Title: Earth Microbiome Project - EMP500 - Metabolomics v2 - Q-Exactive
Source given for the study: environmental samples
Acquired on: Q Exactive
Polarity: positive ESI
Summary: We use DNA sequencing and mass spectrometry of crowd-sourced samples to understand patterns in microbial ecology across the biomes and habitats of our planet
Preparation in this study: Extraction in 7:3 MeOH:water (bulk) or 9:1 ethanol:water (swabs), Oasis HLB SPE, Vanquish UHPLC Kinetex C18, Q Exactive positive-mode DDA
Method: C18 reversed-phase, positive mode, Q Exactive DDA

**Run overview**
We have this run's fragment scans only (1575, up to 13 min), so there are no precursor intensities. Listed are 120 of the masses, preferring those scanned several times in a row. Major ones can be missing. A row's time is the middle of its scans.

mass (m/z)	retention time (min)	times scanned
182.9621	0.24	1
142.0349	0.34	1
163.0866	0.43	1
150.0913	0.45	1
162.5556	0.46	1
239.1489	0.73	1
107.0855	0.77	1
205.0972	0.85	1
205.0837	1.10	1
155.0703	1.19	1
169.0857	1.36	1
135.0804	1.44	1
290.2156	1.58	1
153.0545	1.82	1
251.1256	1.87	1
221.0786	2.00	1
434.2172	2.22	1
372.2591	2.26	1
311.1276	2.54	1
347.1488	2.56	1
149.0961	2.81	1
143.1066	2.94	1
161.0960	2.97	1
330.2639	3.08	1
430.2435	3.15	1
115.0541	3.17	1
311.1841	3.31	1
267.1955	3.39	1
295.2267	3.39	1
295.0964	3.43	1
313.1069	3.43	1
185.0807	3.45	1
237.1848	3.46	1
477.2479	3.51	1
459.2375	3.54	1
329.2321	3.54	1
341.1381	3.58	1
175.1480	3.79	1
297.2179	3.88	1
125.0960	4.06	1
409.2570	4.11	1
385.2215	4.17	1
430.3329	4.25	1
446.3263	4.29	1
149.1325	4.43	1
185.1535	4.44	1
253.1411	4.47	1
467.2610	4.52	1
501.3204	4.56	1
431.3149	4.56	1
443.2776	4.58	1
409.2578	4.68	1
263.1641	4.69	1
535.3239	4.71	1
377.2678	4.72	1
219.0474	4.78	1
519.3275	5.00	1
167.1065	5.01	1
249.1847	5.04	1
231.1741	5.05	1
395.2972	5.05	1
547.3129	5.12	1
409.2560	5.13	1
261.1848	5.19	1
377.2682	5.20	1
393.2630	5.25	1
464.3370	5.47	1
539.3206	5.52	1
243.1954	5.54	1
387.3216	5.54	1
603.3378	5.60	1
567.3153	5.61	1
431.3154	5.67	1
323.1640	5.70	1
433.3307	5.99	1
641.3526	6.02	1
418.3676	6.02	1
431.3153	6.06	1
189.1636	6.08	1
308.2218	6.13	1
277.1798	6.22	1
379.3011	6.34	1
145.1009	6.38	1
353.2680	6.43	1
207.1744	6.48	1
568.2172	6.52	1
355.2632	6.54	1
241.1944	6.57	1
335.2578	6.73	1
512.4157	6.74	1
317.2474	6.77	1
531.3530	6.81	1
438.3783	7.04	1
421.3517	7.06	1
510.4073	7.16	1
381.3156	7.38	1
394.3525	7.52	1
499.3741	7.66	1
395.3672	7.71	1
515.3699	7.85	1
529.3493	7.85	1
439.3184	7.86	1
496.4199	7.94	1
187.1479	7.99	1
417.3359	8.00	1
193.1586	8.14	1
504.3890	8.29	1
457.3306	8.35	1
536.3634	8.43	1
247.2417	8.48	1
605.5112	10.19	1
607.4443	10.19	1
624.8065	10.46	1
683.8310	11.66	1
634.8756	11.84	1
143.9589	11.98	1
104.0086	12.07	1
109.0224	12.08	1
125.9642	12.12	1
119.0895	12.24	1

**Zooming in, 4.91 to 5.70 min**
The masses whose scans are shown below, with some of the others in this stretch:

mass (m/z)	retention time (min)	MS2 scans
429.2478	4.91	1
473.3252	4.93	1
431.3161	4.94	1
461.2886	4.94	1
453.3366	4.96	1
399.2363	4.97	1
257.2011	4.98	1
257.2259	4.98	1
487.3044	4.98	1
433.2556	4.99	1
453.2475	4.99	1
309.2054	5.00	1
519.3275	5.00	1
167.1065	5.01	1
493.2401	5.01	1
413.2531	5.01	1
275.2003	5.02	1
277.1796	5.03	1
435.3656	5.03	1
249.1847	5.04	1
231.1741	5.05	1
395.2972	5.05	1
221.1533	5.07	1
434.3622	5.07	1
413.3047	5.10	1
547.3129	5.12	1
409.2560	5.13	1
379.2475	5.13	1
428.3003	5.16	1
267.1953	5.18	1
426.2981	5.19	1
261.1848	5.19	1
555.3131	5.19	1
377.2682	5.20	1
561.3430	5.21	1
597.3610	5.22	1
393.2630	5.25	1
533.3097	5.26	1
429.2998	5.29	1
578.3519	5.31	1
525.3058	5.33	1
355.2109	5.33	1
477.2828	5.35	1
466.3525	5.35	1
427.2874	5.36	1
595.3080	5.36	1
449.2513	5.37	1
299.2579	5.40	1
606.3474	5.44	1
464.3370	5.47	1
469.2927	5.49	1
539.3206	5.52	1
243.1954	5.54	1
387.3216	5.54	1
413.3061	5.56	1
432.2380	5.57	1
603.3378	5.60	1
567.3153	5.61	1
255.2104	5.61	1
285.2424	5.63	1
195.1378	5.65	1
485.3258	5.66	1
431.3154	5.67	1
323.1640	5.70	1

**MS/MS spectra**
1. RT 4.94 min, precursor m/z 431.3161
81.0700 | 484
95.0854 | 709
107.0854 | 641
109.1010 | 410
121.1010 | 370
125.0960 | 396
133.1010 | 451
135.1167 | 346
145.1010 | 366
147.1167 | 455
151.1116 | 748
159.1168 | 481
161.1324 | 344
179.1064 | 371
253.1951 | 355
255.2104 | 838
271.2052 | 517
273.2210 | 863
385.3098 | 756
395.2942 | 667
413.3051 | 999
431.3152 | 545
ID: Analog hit: Muricholic acid | CC(CCC(=O)O)C1CCC2C3C(O)C(O)C4CC(O)CCC4(C)C3CCC12C | [M+H-2H2O]+ | delta +58.0419 | +C3H6O. Ion formula C27H43O4+. The formula is firmer than the structure.
Fragment ions: 81.0700 C6H9+ | 95.0854 C7H11+ | 107.0854 C8H11+ | 109.1010 C8H13+ | 125.0960 C8H13O+ | 135.1167 C10H15+ | 147.1167 C11H15+ | 151.1116 C10H15O+ | 159.1168 C12H15+ | 161.1324 C12H17+ | 255.2104 C19H27+ | 271.2052 C19H27O+ | 273.2210 C19H29O+ | 395.2942 C27H39O2+ (2 H2O lost) | 413.3051 C27H41O3+ (H2O lost) | 431.3152 precursor

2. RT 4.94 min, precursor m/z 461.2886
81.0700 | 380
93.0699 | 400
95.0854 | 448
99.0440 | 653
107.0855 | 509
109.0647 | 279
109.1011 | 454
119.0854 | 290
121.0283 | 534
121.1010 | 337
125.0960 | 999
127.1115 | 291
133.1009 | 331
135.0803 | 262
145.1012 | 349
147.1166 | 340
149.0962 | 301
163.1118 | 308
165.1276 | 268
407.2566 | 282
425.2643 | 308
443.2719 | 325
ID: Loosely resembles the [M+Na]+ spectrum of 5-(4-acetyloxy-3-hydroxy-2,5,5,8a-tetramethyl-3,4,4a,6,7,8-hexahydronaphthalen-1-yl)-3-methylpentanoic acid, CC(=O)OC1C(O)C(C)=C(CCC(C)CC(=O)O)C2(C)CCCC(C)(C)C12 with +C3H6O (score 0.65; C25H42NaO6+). Tentative formulas, best first: C27H41O6+ 0.31. Precursor loses 3 H2O to 407.2566. Fragments with one fitting formula: 165.1276 C11H17O+, 163.1118 C11H15O+, 149.0962 C10H13O+, 147.1166 C11H15+, 135.0803 C9H11O+, 127.1115 C8H15O+, 125.0960 C8H13O+, 119.0854 C9H11+, 109.1011 C8H13+, 109.0647 C7H9O+, 107.0855 C8H11+, 99.0440 C5H7O2+, 95.0854 C7H11+, 93.0699 C7H9+, 81.0700 C6H9+.

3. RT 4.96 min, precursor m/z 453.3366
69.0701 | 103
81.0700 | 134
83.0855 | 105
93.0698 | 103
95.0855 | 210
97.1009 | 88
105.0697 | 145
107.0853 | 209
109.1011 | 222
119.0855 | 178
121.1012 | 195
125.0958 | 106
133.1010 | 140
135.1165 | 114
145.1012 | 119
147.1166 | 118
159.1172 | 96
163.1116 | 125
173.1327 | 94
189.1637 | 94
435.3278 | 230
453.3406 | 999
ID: Fragments with one fitting formula: 173.1327 C13H17+, 163.1116 C11H15O+, 147.1166 C11H15+, 135.1165 C10H15+, 125.0958 C8H13O+, 119.0855 C9H11+, 109.1011 C8H13+, 107.0853 C8H11+, 105.0697 C8H9+, 97.1009 C7H13+, 95.0855 C7H11+, 93.0698 C7H9+, 83.0855 C6H11+, 81.0700 C6H9+, 69.0701 C5H9+.

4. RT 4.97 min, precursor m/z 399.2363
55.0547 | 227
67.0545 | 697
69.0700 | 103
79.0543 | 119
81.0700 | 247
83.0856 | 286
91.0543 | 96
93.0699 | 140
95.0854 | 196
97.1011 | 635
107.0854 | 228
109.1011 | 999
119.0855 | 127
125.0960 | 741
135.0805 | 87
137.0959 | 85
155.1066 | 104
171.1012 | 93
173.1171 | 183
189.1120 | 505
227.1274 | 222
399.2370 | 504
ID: Ion formula probably C21H35O7+. A better scan would help confirm this. Confidence 0.79.
Fragment ions: 55.0547 C4H7+ | 67.0545 C5H7+ | 69.0700 C5H9+ | 79.0543 C6H7+ | 81.0700 C6H9+ | 83.0856 C6H11+ | 91.0543 C7H7+ | 93.0699 C7H9+ | 95.0854 C7H11+ | 97.1011 C7H13+ | 107.0854 C8H11+ | 109.1011 C8H13+ | 119.0855 C9H11+ | 125.0960 C8H13O+ | 135.0805 C9H11O+ | 137.0959 C9H13O+ | 155.1066 C9H15O2+ | 171.1012 C9H15O3+ | 173.1171 C9H17O3+ | 189.1120 C9H17O4+ | 227.1274 C12H19O4+ | 399.2370 precursor

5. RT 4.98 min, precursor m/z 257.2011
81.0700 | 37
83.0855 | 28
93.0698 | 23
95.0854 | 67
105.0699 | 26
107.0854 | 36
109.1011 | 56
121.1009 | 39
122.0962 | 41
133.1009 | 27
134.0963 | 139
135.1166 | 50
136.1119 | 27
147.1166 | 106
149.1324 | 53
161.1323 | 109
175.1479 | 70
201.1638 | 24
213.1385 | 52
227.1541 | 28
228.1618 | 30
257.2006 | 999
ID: Ion formula probably C17H25N2+. Confidence 0.59.
Fragment ions: 81.0700 C6H9+ | 83.0855 C6H11+ | 93.0698 C7H9+ | 95.0854 C7H11+ | 105.0699 C8H9+ | 107.0854 C8H11+ | 109.1011 C8H13+ | 122.0962 C8H12N+ | 134.0963 C9H12N+ | 135.1166 C10H15+ | 136.1119 C9H14N+ | 147.1166 C11H15+ | 149.1324 C11H17+ | 161.1323 C12H17+ (C5H8N2 lost) | 175.1479 C13H19+ (C4H6N2 lost) | 201.1638 C15H21+ (C2H4N2 lost) | 213.1385 C14H17N2+ (C3H8 lost) | 227.1541 C15H19N2+ (C2H6 lost) | 228.1618 C15H20N2+• | 257.2006 precursor

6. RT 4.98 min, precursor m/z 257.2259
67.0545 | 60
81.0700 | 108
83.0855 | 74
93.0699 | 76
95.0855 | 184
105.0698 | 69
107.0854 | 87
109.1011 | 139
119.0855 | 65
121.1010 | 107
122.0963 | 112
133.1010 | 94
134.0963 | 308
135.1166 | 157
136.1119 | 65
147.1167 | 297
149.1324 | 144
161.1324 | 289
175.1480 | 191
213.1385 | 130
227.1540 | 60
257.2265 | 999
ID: Ion formula probably C19H29+. Confidence 0.83.
Fragment ions: 67.0545 C5H7+ | 81.0700 C6H9+ | 83.0855 C6H11+ | 93.0699 C7H9+ | 95.0855 C7H11+ | 105.0698 C8H9+ | 107.0854 C8H11+ | 109.1011 C8H13+ | 119.0855 C9H11+ | 135.1166 C10H15+ | 147.1167 C11H15+ | 149.1324 C11H17+ | 161.1324 C12H17+ (C7H12 lost) | 175.1480 C13H19+ (C6H10 lost) | 257.2265 precursor
Chance of each structure: 0.14 C=C1CCCC2(C)C1CC=C1C=C(C(C)C)CCC12 as [M+H]+ | 0.04 Androstenol, CC12C=CCC1C1CCC3CC(O)CCC3(C)C1CC2 as [M+H-H2O]+ | 0.04 CC12CCCCC1=CCC1C2=CCC2(C)CCCC12 as [M+H]+ | 0.78 something else

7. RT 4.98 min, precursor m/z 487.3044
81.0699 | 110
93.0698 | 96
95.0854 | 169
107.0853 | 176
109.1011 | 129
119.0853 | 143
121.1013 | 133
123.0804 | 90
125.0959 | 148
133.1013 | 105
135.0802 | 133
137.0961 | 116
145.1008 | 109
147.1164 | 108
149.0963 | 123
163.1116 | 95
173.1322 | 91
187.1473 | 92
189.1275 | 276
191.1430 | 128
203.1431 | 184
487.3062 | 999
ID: Ion formula probably C29H43O6+. Confidence 0.55.
Fragment ions: 81.0699 C6H9+ | 93.0698 C7H9+ | 95.0854 C7H11+ | 107.0853 C8H11+ | 109.1011 C8H13+ | 119.0853 C9H11+ | 123.0804 C8H11O+ | 125.0959 C8H13O+ | 135.0802 C9H11O+ | 137.0961 C9H13O+ | 147.1164 C11H15+ | 149.0963 C10H13O+ | 163.1116 C11H15O+ | 173.1322 C13H17+ | 187.1473 C14H19+ | 189.1275 C13H17O+ | 191.1430 C13H19O+ | 203.1431 C14H19O+ | 487.3062 precursor

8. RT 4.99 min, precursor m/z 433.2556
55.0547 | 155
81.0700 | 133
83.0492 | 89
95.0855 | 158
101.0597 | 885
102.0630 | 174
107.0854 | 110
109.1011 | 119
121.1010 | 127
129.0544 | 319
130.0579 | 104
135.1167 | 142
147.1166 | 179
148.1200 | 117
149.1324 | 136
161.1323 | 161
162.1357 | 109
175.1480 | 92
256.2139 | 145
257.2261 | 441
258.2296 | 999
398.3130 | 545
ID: Ion formula probably C23H38NaO6+. This ion alone may not settle the call. Confidence 0.88.
Fragment ions: 55.0547 C4H7+ | 81.0700 C6H9+ | 83.0492 C5H7O+ | 95.0855 C7H11+ | 101.0597 C5H9O2+ | 107.0854 C8H11+ | 109.1011 C8H13+ | 129.0544 C6H9O3+ | 135.1167 C10H15+ | 147.1166 C11H15+ | 149.1324 C11H17+ | 161.1323 C12H17+ | 175.1480 C13H19+ | 257.2261 C19H29+

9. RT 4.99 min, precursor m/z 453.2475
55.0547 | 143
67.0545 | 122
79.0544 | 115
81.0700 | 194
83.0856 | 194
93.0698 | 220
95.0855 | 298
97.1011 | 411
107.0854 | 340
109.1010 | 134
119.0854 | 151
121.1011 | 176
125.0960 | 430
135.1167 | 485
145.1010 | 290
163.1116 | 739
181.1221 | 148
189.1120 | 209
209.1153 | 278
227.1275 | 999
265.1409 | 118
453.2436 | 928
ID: The ion at 227.1275 would be the monomer if this is a proton-bound dimer. Tentative formulas, best first: C24H37O8+ 0.66. Under C24H37O8+: assigned ions: 227.1275 C12H19O4+, 189.1120 C9H17O4+, 181.1221 C11H17O2+, 163.1116 C11H15O+, 135.1167 C10H15+, 125.0960 C8H13O+, 119.0854 C9H11+, 109.1010 C8H13+, 107.0854 C8H11+, 97.1011 C7H13+, 95.0855 C7H11+, 93.0698 C7H9+, 83.0856 C6H11+, 81.0700 C6H9+, 79.0544 C6H7+, 67.0545 C5H7+, 55.0547 C4H7+.

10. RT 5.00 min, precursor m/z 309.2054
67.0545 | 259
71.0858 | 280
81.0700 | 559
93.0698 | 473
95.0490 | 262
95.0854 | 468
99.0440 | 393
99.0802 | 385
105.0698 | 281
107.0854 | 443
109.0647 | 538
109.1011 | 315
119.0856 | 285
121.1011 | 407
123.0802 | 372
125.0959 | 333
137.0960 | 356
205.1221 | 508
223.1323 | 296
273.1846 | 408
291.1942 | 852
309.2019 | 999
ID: Precursor loses H2O to 291.1942, 2 H2O to 273.1846. Fragments with one fitting formula: 137.0960 C9H13O+, 125.0959 C8H13O+, 123.0802 C8H11O+, 119.0856 C9H11+, 109.1011 C8H13+, 109.0647 C7H9O+, 107.0854 C8H11+, 105.0698 C8H9+, 99.0802 C6H11O+, 99.0440 C5H7O2+, 95.0854 C7H11+, 95.0490 C6H7O+, 93.0698 C7H9+, 81.0700 C6H9+, 71.0858 C5H11+, 67.0545 C5H7+.

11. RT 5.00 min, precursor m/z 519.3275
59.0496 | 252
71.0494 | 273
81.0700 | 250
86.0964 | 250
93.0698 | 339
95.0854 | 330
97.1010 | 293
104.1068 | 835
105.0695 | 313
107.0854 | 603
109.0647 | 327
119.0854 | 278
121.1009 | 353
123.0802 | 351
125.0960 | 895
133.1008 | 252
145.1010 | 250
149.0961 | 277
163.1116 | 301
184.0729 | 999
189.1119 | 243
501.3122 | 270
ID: Tentatively the lipid LPC 18:3 (C26H48NO7P, [M+H]+). What was isolated is the M+1 isotope of that ion. Confidence 0.56.

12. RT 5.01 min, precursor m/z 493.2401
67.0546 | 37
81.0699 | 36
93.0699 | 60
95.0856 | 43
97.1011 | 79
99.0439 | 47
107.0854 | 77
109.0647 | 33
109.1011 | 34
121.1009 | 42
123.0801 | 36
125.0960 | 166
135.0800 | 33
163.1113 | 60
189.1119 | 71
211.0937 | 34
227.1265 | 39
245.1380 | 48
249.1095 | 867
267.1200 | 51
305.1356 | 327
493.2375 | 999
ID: Ion C24H38NaO9+, likely [M+Na]+ of C24H38O9; structure open. Confidence 0.85.
Fragment ions: 67.0546 C5H7+ | 81.0699 C6H9+ | 93.0699 C7H9+ | 95.0856 C7H11+ | 97.1011 C7H13+ | 99.0439 C5H7O2+ | 107.0854 C8H11+ | 123.0801 C8H11O+ | 125.0960 C8H13O+ | 163.1113 C11H15O+ | 189.1119 C9H17O4+ | 245.1380 C12H21O5+ | 249.1095 C12H18NaO4+ | 267.1200 C12H20NaO5+ | 305.1356 C15H22NaO5+ | 493.2375 precursor

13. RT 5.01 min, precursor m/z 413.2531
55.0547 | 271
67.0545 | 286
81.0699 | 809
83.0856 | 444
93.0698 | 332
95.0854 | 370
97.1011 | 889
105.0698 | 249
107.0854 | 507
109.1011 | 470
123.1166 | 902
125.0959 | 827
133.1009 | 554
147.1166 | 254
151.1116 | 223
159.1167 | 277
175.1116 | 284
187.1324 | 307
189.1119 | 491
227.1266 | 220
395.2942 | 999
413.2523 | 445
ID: Fragments with one fitting formula: 159.1167 C12H15+, 151.1116 C10H15O+, 147.1166 C11H15+, 125.0959 C8H13O+, 123.1166 C9H15+, 109.1011 C8H13+, 107.0854 C8H11+, 105.0698 C8H9+, 97.1011 C7H13+, 95.0854 C7H11+, 93.0698 C7H9+, 83.0856 C6H11+, 81.0699 C6H9+, 67.0545 C5H7+, 55.0547 C4H7+.

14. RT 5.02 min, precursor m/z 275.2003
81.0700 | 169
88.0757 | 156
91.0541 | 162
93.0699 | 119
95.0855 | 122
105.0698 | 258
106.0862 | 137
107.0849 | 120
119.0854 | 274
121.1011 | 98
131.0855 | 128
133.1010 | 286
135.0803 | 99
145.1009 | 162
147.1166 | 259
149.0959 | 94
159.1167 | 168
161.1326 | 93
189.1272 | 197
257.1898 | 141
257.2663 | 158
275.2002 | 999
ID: Precursor loses H2O to 257.1898. Fragments with one fitting formula: 161.1326 C12H17+, 159.1167 C12H15+, 149.0959 C10H13O+, 147.1166 C11H15+, 135.0803 C9H11O+, 131.0855 C10H11+, 119.0854 C9H11+, 105.0698 C8H9+, 95.0855 C7H11+, 93.0699 C7H9+, 91.0541 C7H7+, 81.0700 C6H9+.

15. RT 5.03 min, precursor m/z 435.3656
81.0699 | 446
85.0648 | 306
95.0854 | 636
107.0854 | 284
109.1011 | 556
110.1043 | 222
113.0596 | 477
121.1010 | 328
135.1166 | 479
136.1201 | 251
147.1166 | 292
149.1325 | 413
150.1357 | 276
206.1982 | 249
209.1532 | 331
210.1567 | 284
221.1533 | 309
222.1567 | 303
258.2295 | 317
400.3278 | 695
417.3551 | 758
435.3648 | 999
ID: Ion formula probably C27H48NO3+. What was isolated is the M+1 isotope of that ion. Confidence 0.83.

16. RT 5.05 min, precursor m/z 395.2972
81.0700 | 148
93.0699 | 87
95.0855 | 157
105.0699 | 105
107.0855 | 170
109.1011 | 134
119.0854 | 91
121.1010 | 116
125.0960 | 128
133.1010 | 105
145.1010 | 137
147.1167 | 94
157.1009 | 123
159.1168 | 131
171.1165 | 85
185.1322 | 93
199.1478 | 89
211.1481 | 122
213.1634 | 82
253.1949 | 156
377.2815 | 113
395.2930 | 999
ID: Tentative formulas, best first: C24H43O2S+ 0.26. Fragments with one fitting formula: 171.1165 C13H15+, 159.1168 C12H15+, 157.1009 C12H13+, 147.1167 C11H15+, 125.0960 C8H13O+, 119.0854 C9H11+, 109.1011 C8H13+, 107.0855 C8H11+, 105.0699 C8H9+, 95.0855 C7H11+, 93.0699 C7H9+, 81.0700 C6H9+.

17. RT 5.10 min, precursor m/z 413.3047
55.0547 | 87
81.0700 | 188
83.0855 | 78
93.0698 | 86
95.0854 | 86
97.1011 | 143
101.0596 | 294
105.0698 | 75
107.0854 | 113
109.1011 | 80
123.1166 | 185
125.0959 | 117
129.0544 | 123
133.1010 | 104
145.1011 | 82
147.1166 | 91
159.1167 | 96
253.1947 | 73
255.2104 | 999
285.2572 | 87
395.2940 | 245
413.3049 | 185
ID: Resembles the [M+H-H2O]+ spectrum of Tigogenin (CC1CCC2(OC1)OC1CC3C4CCC5CC(O)CCC5(C)C4CCC3(C)C1C2C, m/z 399.3258); the precursor differs by +O -H2. That gives C27H41O3+. The scaffold is a hypothesis.
Fragment ions: 55.0547 C4H7+ | 81.0700 C6H9+ | 83.0855 C6H11+ | 93.0698 C7H9+ | 95.0854 C7H11+ | 105.0698 C8H9+ | 107.0854 C8H11+ | 109.1011 C8H13+ | 123.1166 C9H15+ | 125.0959 C8H13O+ | 129.0544 C6H9O3+ | 147.1166 C11H15+ | 159.1167 C12H15+ | 255.2104 C19H27+ | 285.2572 C21H33+ | 395.2940 C27H39O2+ (H2O lost) | 413.3049 precursor

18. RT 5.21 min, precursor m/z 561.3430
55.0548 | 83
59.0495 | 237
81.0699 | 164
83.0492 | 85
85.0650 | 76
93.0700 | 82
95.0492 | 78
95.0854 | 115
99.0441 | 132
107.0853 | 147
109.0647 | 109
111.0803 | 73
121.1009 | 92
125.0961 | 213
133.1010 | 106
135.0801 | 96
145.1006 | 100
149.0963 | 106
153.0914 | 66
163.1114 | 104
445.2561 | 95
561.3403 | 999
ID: Ion formula probably C32H49O8+. A better scan would help confirm this. Confidence 0.70.
Fragment ions: 55.0548 C4H7+ | 59.0495 C3H7O+ | 81.0699 C6H9+ | 83.0492 C5H7O+ | 85.0650 C5H9O+ | 93.0700 C7H9+ | 95.0492 C6H7O+ | 95.0854 C7H11+ | 99.0441 C5H7O2+ | 107.0853 C8H11+ | 109.0647 C7H9O+ | 111.0803 C7H11O+ | 125.0961 C8H13O+ | 135.0801 C9H11O+ | 149.0963 C10H13O+ | 153.0914 C9H13O2+ | 163.1114 C11H15O+ | 561.3403 precursor

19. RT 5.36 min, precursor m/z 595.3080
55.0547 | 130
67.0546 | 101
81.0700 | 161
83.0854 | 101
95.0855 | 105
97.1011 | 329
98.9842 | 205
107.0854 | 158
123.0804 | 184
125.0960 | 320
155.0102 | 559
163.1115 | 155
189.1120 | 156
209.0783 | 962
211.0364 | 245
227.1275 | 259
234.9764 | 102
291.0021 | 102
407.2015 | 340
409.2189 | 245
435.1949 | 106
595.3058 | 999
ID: The ion is best explained as C23H47F3N4O8P+.
Fragment ions: 55.0547 C4H7+ | 67.0546 C5H7+ | 81.0700 C6H9+ | 83.0854 C6H11+ | 95.0855 C7H11+ | 97.1011 C7H13+ | 98.9842 H4O4P+ | 107.0854 C8H11+ | 123.0804 C8H11O+ | 189.1120 C9H17O4+ | 209.0783 C9H12F3O2+ | 407.2015 C14H31F3N4O4P+ | 595.3058 precursor

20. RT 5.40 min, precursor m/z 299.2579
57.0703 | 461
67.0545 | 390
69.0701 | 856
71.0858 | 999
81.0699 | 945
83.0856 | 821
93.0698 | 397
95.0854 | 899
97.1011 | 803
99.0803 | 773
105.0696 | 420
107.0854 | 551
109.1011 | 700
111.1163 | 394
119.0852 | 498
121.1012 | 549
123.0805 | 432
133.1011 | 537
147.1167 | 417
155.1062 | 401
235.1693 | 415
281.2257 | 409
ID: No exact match. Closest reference: FA 18:2;O ([M+H]+ 297.2424), shifted by +2.0157 (+H2). That gives C18H34O3 ([M+H]+). The link is tentative.
Fragment ions: 57.0703 C4H9+ | 67.0545 C5H7+ | 69.0701 C5H9+ | 71.0858 C5H11+ | 81.0699 C6H9+ | 83.0856 C6H11+ | 93.0698 C7H9+ | 95.0854 C7H11+ | 97.1011 C7H13+ | 99.0803 C6H11O+ | 105.0696 C8H9+ | 107.0854 C8H11+ | 109.1011 C8H13+ | 111.1163 C8H15+ | 119.0852 C9H11+ | 147.1167 C11H15+

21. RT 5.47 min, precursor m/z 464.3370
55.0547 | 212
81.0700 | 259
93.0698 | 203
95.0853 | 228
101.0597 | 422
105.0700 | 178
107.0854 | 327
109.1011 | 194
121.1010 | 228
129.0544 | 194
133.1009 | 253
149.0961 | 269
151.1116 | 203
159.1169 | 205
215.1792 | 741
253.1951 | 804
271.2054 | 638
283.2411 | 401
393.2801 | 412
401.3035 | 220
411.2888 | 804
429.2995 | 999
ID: Ion C27H46NO5+, likely [M+NH4]+ of C27H42O5; structure open. Confidence 0.99. Likely class: Steroids and steroid derivatives.
Fragment ions: 55.0547 C4H7+ | 81.0700 C6H9+ | 93.0698 C7H9+ | 95.0853 C7H11+ | 101.0597 C5H9O2+ | 105.0700 C8H9+ | 107.0854 C8H11+ | 109.1011 C8H13+ | 129.0544 C6H9O3+ | 149.0961 C10H13O+ | 151.1116 C10H15O+ | 159.1169 C12H15+ | 215.1792 C16H23+ | 253.1951 C19H25+ | 271.2054 C19H27O+ | 283.2411 C21H31+ | 401.3035 C26H41O3+ (CH5NO2 lost) | 411.2888 C27H39O3+ (2 H2O + NH3 lost) | 429.2995 C27H41O4+ (H2O + NH3 lost)

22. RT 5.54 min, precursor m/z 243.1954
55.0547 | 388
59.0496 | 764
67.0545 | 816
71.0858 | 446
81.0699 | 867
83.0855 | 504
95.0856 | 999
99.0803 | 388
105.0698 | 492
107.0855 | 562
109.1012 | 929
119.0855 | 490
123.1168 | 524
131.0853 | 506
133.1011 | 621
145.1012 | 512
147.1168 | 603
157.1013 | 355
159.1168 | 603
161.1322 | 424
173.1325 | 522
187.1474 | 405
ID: Ion C14H27O3+, likely [M+H]+ of C14H26O3; structure open. Confidence 0.82.
Fragment ions: 55.0547 C4H7+ | 59.0496 C3H7O+ | 67.0545 C5H7+ | 71.0858 C5H11+ | 81.0699 C6H9+ | 83.0855 C6H11+ | 95.0856 C7H11+ | 99.0803 C6H11O+ | 105.0698 C8H9+ | 107.0855 C8H11+ | 109.1012 C8H13+ | 119.0855 C9H11+ | 123.1168 C9H15+ | 131.0853 C10H11+ | 147.1168 C11H15+ | 159.1168 C12H15+ | 161.1322 C12H17+ | 173.1325 C13H17+

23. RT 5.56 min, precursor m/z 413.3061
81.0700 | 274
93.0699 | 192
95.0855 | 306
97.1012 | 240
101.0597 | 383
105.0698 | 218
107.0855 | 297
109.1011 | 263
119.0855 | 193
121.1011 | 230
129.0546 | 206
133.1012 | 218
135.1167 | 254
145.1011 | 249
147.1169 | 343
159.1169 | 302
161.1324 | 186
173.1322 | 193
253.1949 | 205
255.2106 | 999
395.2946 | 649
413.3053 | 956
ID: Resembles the [M+H-H2O]+ spectrum of Tigogenin (CC1CCC2(OC1)OC1CC3C4CCC5CC(O)CCC5(C)C4CCC3(C)C1C2C, m/z 399.3258); the precursor differs by +O -H2. That gives C27H41O3+. The scaffold is a hypothesis.
Fragment ions: 81.0700 C6H9+ | 93.0699 C7H9+ | 95.0855 C7H11+ | 105.0698 C8H9+ | 107.0855 C8H11+ | 109.1011 C8H13+ | 119.0855 C9H11+ | 129.0546 C6H9O3+ | 135.1167 C10H15+ | 147.1169 C11H15+ | 159.1169 C12H15+ | 161.1324 C12H17+ | 173.1322 C13H17+ | 255.2106 C19H27+ | 395.2946 C27H39O2+ (H2O lost) | 413.3053 precursor

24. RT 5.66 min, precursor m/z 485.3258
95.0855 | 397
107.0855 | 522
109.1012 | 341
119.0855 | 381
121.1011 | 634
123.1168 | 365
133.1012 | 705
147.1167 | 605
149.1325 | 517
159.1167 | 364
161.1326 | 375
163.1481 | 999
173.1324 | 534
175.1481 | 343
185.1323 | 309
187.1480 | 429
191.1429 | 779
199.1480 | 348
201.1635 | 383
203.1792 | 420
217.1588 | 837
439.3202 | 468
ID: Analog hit: arjunic acid | CC1(C)CCC2(C(=O)O)CCC3(C)C(=CCC4C5(C)CC(O)C(O)C(C)(C)C5CCC43C)C2C1O | [M+H-H2O]+ | delta +13.9793 | +O -H2. Ion formula C30H45O5+. Treat the relationship as a lead only.
Fragment ions: 95.0855 C7H11+ | 107.0855 C8H11+ | 109.1012 C8H13+ | 119.0855 C9H11+ | 123.1168 C9H15+ | 147.1167 C11H15+ | 149.1325 C11H17+ | 159.1167 C12H15+ | 161.1326 C12H17+ | 163.1481 C12H19+ | 173.1324 C13H17+ | 175.1481 C13H19+ | 185.1323 C14H17+ | 187.1480 C14H19+ | 191.1429 C13H19O+ | 201.1635 C15H21+ | 203.1792 C15H23+ | 217.1588 C15H21O+ | 439.3202 C29H43O3+ (CH2O2 lost)

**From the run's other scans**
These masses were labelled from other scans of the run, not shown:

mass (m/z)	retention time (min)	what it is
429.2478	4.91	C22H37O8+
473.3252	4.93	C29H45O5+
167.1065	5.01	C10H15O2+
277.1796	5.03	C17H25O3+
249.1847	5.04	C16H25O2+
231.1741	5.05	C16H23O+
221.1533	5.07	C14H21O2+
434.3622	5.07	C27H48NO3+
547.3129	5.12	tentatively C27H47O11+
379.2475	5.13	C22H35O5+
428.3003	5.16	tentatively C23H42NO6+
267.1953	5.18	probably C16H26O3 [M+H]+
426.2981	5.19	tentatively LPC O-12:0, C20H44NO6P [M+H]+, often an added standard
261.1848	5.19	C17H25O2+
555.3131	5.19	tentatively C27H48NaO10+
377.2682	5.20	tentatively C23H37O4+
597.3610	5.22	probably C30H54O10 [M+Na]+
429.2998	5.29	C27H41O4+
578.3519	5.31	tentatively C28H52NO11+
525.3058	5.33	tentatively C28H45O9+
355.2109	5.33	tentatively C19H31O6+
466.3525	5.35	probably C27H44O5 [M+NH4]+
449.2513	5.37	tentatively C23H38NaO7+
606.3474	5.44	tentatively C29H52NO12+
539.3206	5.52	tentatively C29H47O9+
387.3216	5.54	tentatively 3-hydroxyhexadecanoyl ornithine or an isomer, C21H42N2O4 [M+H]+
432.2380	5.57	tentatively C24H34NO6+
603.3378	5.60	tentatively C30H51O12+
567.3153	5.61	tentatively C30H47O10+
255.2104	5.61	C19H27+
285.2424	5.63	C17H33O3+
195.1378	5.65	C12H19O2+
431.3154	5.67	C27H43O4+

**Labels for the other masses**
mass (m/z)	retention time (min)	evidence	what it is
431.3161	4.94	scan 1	C27H43O4+
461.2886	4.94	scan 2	unlabelled
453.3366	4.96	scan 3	unlabelled
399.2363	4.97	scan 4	tentatively C21H35O7+
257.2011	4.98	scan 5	tentatively C17H25N2+
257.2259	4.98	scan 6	tentatively C19H29+
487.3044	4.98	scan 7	tentatively C29H43O6+
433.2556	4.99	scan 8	tentatively C23H38NaO6+
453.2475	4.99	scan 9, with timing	probably [M+H-H2O]+ of the molecule that gives 493.2401 (C24H38O9)
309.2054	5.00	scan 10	unlabelled
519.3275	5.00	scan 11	perhaps an isotope peak of C26H49NO7P+
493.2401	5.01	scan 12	probably C24H38O9 [M+Na]+
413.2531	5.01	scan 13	unlabelled
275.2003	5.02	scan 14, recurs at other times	unlabelled (perhaps background, or a peak's tail)
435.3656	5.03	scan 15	perhaps an isotope peak of C27H48NO3+
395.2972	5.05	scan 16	unlabelled
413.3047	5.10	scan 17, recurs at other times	C27H41O3+ (perhaps background, or a peak's tail)
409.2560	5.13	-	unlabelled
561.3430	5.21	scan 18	tentatively C32H49O8+
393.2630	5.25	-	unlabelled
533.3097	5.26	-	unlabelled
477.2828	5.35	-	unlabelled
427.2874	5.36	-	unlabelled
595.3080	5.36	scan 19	C23H47F3N4O8P+
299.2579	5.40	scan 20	probably C18H34O3 [M+H]+
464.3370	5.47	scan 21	probably C27H42O5 [M+NH4]+
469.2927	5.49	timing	probably [M+Na]+ of the molecule that gives 464.3370 (C27H42O5)
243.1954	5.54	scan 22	probably C14H26O3 [M+H]+
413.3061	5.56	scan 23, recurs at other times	C27H41O3+ (perhaps background, or a peak's tail)
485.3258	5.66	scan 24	C30H45O5+
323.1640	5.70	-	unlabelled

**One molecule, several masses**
- At 5.01 min, 2 masses probably come from one molecule, C24H38O9: 493.2401 [M+Na]+ and 453.2475 [M+H-H2O]+.
- At 5.47 min, 2 masses probably come from one molecule, C27H42O5: 464.3370 [M+NH4]+ and 469.2927 [M+Na]+.